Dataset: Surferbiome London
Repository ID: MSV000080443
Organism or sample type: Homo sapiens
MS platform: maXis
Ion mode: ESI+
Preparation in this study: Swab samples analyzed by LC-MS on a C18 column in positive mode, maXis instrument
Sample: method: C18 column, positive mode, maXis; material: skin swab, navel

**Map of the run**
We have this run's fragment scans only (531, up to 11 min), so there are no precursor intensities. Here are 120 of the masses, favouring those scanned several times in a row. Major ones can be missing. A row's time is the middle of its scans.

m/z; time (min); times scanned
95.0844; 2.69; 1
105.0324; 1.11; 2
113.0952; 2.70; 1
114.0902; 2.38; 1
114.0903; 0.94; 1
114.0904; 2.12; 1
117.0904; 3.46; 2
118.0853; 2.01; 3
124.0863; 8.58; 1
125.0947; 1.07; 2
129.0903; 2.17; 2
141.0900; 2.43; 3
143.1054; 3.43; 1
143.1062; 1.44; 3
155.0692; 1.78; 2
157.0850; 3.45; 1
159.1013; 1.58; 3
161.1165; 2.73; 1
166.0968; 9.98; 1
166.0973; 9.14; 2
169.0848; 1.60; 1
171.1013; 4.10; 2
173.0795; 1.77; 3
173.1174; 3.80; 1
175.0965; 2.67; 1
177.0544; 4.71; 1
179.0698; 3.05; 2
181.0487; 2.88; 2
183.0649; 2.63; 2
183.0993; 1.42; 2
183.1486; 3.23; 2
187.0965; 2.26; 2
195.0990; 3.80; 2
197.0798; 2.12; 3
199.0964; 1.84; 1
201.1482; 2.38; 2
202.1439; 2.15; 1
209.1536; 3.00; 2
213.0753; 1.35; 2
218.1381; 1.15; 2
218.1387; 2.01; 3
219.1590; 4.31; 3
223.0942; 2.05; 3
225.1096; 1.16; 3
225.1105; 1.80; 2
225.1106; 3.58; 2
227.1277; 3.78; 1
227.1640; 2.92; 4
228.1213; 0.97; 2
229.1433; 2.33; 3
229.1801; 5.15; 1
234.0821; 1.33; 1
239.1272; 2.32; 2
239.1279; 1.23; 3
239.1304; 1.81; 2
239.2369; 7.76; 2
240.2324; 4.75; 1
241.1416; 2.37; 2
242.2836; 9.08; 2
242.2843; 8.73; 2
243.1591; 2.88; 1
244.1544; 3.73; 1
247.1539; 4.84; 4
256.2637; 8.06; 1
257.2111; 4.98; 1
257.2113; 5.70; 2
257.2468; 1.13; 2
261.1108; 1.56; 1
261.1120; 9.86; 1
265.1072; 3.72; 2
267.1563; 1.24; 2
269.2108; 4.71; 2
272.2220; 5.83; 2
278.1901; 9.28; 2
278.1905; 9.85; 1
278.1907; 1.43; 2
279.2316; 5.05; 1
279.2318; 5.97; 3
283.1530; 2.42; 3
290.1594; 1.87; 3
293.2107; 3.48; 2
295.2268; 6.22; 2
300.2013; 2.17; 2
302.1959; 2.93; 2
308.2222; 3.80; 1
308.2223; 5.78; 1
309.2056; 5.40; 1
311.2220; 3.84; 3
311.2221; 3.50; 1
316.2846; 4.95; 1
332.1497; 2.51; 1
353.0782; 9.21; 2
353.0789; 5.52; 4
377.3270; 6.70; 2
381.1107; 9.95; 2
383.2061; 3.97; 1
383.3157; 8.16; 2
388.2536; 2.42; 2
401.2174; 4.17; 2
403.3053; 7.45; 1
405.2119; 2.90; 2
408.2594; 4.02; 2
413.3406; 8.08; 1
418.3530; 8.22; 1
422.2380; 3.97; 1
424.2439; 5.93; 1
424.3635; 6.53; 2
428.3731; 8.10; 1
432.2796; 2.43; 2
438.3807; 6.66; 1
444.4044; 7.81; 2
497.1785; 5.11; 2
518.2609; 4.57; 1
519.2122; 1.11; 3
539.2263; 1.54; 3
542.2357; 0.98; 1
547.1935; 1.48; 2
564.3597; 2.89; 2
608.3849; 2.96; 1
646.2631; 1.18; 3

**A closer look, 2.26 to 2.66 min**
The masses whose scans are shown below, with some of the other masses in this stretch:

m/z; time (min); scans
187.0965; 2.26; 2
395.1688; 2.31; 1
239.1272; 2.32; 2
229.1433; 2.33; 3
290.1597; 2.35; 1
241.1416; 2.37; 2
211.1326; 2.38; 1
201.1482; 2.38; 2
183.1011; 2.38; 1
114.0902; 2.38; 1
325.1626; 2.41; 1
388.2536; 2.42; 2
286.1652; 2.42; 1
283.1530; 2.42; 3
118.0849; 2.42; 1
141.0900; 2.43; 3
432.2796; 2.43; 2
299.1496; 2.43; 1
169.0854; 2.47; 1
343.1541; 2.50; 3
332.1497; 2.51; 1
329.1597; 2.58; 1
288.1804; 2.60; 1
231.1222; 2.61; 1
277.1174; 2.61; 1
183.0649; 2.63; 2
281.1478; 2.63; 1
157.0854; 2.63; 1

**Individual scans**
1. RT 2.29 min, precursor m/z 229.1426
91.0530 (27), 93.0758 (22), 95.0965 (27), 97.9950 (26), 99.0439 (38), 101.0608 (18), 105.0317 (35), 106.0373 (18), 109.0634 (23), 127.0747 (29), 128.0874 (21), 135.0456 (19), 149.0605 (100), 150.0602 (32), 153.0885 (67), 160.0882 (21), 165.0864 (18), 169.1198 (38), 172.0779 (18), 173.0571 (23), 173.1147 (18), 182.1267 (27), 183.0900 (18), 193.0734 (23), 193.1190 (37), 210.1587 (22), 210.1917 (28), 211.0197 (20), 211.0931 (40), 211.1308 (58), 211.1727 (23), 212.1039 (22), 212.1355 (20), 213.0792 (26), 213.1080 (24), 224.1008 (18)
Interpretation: The ion is C12H21O4+. A better scan would help confirm this. Much of the strong signal is not assigned to this ion.

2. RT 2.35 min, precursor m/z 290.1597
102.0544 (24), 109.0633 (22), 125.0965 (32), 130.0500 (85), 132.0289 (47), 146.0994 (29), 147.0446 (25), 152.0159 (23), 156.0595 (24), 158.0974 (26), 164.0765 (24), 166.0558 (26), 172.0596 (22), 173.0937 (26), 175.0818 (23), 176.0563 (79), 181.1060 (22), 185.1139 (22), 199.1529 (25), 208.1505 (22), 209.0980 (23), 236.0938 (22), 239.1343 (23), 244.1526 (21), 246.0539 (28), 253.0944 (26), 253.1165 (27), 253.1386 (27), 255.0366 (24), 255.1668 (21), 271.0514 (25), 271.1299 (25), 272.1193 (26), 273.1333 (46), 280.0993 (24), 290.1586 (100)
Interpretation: Tentative composition C13H24NO6+.

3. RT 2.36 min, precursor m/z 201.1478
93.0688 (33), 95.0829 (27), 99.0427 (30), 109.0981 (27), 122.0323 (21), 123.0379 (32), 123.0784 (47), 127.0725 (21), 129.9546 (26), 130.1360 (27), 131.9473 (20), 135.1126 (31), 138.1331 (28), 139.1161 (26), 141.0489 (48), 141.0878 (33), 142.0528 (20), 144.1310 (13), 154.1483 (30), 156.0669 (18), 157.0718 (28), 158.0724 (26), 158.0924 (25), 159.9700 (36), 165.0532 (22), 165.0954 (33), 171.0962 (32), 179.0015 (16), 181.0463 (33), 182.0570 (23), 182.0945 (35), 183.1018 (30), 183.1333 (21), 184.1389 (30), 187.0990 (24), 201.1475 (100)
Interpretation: Tentative composition C11H21O3+. A better scan would help confirm this. Much of the strong signal is not assigned to this ion.

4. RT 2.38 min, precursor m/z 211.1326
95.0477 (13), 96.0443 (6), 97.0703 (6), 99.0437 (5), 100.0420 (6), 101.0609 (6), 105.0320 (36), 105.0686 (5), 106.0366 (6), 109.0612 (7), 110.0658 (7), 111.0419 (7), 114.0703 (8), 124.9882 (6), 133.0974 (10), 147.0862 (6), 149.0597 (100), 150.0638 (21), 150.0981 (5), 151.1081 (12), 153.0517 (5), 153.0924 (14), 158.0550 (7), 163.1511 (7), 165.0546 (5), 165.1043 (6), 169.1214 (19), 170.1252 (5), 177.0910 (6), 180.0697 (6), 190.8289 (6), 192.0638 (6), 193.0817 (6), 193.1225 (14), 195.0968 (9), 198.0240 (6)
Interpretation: The ion is C12H19O3+.
Assigned peaks:
99.0437 = C5H7O2+ (C7H12O lost)
105.0686 = C8H9+ (C4H10O3 lost)
149.0597 = C9H9O2+
169.1214 = C10H17O2+ (C2H2O lost)
177.0910 = C11H13O2+
193.1225 = C12H17O2+ (H2O lost)

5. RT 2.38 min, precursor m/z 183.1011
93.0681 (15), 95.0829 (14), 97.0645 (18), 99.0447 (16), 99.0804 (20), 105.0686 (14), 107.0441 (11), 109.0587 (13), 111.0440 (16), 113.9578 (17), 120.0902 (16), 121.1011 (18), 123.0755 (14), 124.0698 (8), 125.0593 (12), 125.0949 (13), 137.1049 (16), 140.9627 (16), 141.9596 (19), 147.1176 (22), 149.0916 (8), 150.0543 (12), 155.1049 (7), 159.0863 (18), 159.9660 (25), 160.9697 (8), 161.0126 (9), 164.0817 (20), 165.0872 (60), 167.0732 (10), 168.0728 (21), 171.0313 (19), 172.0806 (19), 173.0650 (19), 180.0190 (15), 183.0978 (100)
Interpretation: Neutral losses: CO to 155.1049. Small ions: 121.1011 C9H13+, 111.0440 C6H7O2+, 105.0686 C8H9+, 99.0804 C6H11O+.

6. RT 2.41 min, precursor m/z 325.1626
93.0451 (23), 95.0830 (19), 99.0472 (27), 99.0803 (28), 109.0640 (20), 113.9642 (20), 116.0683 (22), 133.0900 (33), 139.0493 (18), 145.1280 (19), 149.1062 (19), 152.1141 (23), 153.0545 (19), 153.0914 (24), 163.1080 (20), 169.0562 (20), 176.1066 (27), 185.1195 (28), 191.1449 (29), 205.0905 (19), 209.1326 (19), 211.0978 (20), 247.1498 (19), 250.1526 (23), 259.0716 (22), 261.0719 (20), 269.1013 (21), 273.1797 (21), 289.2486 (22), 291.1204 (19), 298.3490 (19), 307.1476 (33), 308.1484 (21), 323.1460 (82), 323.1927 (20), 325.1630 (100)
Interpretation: Tentative composition C15H26NaO6+. This spectrum alone may not be enough to confirm it.

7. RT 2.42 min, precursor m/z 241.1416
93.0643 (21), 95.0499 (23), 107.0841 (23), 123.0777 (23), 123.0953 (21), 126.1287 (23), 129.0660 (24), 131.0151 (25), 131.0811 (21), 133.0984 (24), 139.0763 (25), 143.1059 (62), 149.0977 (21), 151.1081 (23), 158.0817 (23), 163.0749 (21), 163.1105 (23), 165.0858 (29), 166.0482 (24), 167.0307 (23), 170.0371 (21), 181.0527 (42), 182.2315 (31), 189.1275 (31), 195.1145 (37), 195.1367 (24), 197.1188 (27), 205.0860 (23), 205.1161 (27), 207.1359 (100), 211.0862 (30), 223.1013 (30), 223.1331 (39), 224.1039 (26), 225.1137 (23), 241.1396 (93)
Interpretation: Tentative composition C11H22NaO4+. This ion alone may not settle the call. Much of the strong signal is not assigned to this ion.

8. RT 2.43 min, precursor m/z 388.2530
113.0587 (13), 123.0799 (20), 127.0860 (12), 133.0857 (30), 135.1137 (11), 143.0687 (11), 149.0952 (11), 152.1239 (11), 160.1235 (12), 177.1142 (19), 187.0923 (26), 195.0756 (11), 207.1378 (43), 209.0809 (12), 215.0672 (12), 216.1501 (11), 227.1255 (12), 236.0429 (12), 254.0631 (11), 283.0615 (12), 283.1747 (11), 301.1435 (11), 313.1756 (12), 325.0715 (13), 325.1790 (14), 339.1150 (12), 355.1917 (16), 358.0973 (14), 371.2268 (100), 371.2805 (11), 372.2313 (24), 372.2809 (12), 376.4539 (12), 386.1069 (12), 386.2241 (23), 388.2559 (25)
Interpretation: Tentative composition C16H38NO9+. A better scan would help confirm this.

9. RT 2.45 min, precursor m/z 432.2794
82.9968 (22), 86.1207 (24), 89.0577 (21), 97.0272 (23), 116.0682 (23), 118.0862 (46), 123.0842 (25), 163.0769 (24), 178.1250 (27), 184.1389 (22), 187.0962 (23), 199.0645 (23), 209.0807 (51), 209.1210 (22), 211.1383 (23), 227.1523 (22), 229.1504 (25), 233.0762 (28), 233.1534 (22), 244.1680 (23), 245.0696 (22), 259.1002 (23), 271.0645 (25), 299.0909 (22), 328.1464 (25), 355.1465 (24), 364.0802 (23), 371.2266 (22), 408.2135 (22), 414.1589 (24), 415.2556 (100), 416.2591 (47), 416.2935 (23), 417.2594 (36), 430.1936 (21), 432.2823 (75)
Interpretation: Small ions: 118.0862 C5H12NO2+.

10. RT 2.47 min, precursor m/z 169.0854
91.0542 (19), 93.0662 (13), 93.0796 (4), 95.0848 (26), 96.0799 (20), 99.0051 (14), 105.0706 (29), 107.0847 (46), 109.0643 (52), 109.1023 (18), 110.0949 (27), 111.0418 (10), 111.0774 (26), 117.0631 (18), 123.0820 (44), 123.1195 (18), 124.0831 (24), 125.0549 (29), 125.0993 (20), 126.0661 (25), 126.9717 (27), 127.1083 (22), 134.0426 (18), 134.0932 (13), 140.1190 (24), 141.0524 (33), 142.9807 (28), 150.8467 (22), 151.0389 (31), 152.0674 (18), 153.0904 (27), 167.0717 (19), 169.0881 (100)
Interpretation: Neutral losses: C2H4 to 141.0524, C2H4O2 to 109.0643, C2H2O3 to 95.0848. Small ions: 107.0847 C8H11+, 96.0799 C6H10N+, 95.0848 C7H11+, 91.0542 C7H7+. Commonly read as 91.0542 (benzyl or tropylium), though other structures fit.

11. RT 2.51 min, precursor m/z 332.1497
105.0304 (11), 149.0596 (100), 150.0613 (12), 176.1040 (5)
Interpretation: Tentative composition C18H22NO5+. This ion alone may not settle the call.
Assigned peaks:
149.0596 = C9H9O2+ (C9H13NO3 lost)

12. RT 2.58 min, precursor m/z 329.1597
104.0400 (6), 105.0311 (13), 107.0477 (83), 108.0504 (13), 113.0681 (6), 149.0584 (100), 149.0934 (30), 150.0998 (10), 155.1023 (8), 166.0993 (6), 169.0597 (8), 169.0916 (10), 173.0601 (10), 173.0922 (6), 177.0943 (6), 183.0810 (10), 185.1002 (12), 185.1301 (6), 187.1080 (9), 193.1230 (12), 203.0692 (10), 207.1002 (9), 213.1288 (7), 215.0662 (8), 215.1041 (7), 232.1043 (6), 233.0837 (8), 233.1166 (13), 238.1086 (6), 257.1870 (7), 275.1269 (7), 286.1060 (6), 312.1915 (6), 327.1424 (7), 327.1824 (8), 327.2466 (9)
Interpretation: [M+H]+ of C16H24O7; a weak lead is CC(O)CCc1ccc(OC2OC(CO)C(O)C(O)C2O)cc1 or something close to it.
Assigned peaks:
107.0477 = C7H7O+
149.0584 = C9H9O2+ (C7H16O5 lost)
173.0601 = C11H9O2+
207.1002 = C12H15O3+ (C4H10O4 lost)
233.1166 = C14H17O3+
275.1269 = C16H19O4+ (3 H2O lost)
Candidates for C16H24O7 [M+H]+, with the chance of each:
CC(O)CCc1ccc(OC2OC(CO)C(O)C(O)C2O)cc1: 0.31
Rhododendrin, CC(CCc1ccc(O)cc1)OC1OC(CO)C(O)C(O)C1O: 0.05
something else: 0.64

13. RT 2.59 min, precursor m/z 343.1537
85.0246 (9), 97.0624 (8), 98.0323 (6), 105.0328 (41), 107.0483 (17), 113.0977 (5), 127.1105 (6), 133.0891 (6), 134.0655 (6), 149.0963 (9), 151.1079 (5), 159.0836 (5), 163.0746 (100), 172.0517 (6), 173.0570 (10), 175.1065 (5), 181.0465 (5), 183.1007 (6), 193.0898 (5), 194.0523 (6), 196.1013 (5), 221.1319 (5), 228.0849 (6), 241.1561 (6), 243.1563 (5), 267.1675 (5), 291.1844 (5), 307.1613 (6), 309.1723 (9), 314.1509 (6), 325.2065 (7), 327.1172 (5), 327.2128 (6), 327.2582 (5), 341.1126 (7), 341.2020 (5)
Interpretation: Likely Di(propylene glycol) dibenzoate, CC(COCC(C)OC(=O)c1ccccc1)OC(=O)c1ccccc1 or a close isomer (C20H22O5, [M+H]+).
Assigned peaks:
105.0328 = C7H5O+
107.0483 = C7H7O+
127.1105 = C8H15O+
149.0963 = C10H13O+ (C10H10O4 lost)
163.0746 = C10H11O2+ (C10H12O3 lost)
183.1007 = C10H15O3+ (C10H8O2 lost)
221.1319 = C17H17+ (C3H6O5 lost)
Candidates for C20H22O5 [M+H]+, with the chance of each:
Di(propylene glycol) dibenzoate, CC(COCC(C)OC(=O)c1ccccc1)OC(=O)c1ccccc1: 0.43
3-(3-benzoyloxypropoxy)propyl benzoate, O=C(OCCCOCCCOC(=O)c1ccccc1)c1ccccc1: 0.08
2-(2-benzoyloxypropoxy)propyl benzoate, CC(COC(=O)c1ccccc1)OCC(C)OC(=O)c1ccccc1: 0.07
3-(2-benzoyloxypropoxy)propyl benzoate, CC(COCCCOC(=O)c1ccccc1)OC(=O)c1ccccc1: 0.03
something else: 0.39

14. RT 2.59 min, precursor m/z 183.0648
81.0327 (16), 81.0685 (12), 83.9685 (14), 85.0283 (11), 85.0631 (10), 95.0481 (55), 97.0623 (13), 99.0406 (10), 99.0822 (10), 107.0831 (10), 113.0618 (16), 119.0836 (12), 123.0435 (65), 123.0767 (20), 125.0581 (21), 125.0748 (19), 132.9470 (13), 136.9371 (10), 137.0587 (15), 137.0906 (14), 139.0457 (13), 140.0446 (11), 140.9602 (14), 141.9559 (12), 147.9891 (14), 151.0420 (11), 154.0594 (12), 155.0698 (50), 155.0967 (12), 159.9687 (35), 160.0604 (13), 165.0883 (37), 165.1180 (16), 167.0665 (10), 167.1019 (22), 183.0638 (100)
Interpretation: The ion is C9H11O4+.

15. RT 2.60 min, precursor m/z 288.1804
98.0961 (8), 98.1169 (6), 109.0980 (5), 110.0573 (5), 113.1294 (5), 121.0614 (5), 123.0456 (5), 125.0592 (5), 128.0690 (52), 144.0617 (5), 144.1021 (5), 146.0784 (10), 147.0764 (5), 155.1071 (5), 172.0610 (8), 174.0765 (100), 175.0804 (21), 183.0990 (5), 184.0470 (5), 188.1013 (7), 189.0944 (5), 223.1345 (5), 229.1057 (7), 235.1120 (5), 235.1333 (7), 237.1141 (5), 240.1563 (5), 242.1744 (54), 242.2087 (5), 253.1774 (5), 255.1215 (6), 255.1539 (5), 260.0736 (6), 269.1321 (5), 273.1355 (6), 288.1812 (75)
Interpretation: The ion is C14H26NO5+. A better scan would help confirm this.

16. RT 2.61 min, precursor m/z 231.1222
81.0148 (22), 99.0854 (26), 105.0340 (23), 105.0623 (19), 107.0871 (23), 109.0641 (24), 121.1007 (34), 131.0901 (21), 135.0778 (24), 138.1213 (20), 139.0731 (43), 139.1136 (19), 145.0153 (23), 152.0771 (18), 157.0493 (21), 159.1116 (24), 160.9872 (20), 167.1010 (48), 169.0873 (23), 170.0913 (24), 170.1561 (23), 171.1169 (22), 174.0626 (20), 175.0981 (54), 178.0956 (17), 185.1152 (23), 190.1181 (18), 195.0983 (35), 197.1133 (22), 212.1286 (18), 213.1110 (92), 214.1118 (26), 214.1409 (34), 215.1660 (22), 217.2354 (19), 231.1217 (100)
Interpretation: The ion is C11H19O5+. A better scan would help confirm this. Much of the strong signal is not assigned to this ion.

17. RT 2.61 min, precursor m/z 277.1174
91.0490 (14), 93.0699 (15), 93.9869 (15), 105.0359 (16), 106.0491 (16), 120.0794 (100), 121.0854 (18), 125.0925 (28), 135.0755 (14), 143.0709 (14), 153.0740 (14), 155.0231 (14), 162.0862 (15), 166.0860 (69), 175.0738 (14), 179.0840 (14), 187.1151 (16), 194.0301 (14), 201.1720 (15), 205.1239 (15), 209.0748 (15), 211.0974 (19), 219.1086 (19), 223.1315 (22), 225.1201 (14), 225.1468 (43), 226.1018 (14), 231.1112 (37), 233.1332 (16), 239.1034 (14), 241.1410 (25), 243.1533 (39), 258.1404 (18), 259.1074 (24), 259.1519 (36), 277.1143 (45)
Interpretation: Neutral losses: CH2O2 to 231.1112. Small ions: 106.0491 C3H8NO3+, 93.0699 C7H9+.

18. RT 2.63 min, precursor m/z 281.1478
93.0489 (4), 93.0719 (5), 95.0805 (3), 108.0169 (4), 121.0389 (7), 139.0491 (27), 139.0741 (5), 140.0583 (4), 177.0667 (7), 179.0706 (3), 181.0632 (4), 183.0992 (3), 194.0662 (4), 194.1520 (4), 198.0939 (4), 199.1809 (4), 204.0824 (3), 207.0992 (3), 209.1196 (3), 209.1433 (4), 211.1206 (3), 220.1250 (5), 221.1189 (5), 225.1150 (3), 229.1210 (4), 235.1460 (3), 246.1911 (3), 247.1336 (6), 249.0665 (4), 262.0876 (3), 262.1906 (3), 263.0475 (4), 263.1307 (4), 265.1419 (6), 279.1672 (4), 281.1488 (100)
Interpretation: Small ions: 139.0491 C6H7N2O2+.

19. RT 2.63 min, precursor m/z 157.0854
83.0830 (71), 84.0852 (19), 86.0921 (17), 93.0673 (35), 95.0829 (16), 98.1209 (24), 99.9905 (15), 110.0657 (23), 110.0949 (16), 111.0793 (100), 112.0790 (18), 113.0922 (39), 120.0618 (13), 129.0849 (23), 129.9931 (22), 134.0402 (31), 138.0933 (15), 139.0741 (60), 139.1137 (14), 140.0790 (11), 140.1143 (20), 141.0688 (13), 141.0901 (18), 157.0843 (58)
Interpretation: The ion is C8H13O3+. A better scan would help confirm this. Much of the strong signal is not assigned to this ion.

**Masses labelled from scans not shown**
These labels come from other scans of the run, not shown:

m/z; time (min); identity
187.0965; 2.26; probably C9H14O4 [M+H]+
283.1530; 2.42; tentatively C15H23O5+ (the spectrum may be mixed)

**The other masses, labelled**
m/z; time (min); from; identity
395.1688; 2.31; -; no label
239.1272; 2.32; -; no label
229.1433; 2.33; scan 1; probably C12H21O4+ (the spectrum may be mixed)
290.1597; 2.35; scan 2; tentatively C13H24NO6+
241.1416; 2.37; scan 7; tentatively C11H22NaO4+ (the spectrum may be mixed)
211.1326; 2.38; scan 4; C12H19O3+
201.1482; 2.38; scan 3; tentatively C11H21O3+ (the spectrum may be mixed)
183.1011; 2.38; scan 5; no label
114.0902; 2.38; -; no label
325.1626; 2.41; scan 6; tentatively C15H26NaO6+
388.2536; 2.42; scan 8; tentatively C16H38NO9+
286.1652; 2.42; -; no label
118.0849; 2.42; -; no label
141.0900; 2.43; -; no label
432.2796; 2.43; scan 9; no label
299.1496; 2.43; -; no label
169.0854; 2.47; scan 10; no label
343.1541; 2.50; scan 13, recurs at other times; likely Di(propylene glycol) dibenzoate or an isomer, C20H22O5 [M+H]+, usually a lab contaminant (perhaps background, or a peak's tail)
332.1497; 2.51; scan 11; tentatively C18H22NO5+
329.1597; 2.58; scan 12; tentatively CC(O)CCc1ccc(OC2OC(CO)C(O)C(O)C2O)cc1 or an isomer, C16H24O7 [M+H]+
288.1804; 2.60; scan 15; probably C14H26NO5+
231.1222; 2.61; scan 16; probably C11H19O5+ (the spectrum may be mixed)
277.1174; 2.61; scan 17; no label
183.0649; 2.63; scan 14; probably C9H11O4+
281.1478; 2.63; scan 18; no label
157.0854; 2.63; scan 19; probably C8H13O3+ (the spectrum may be mixed)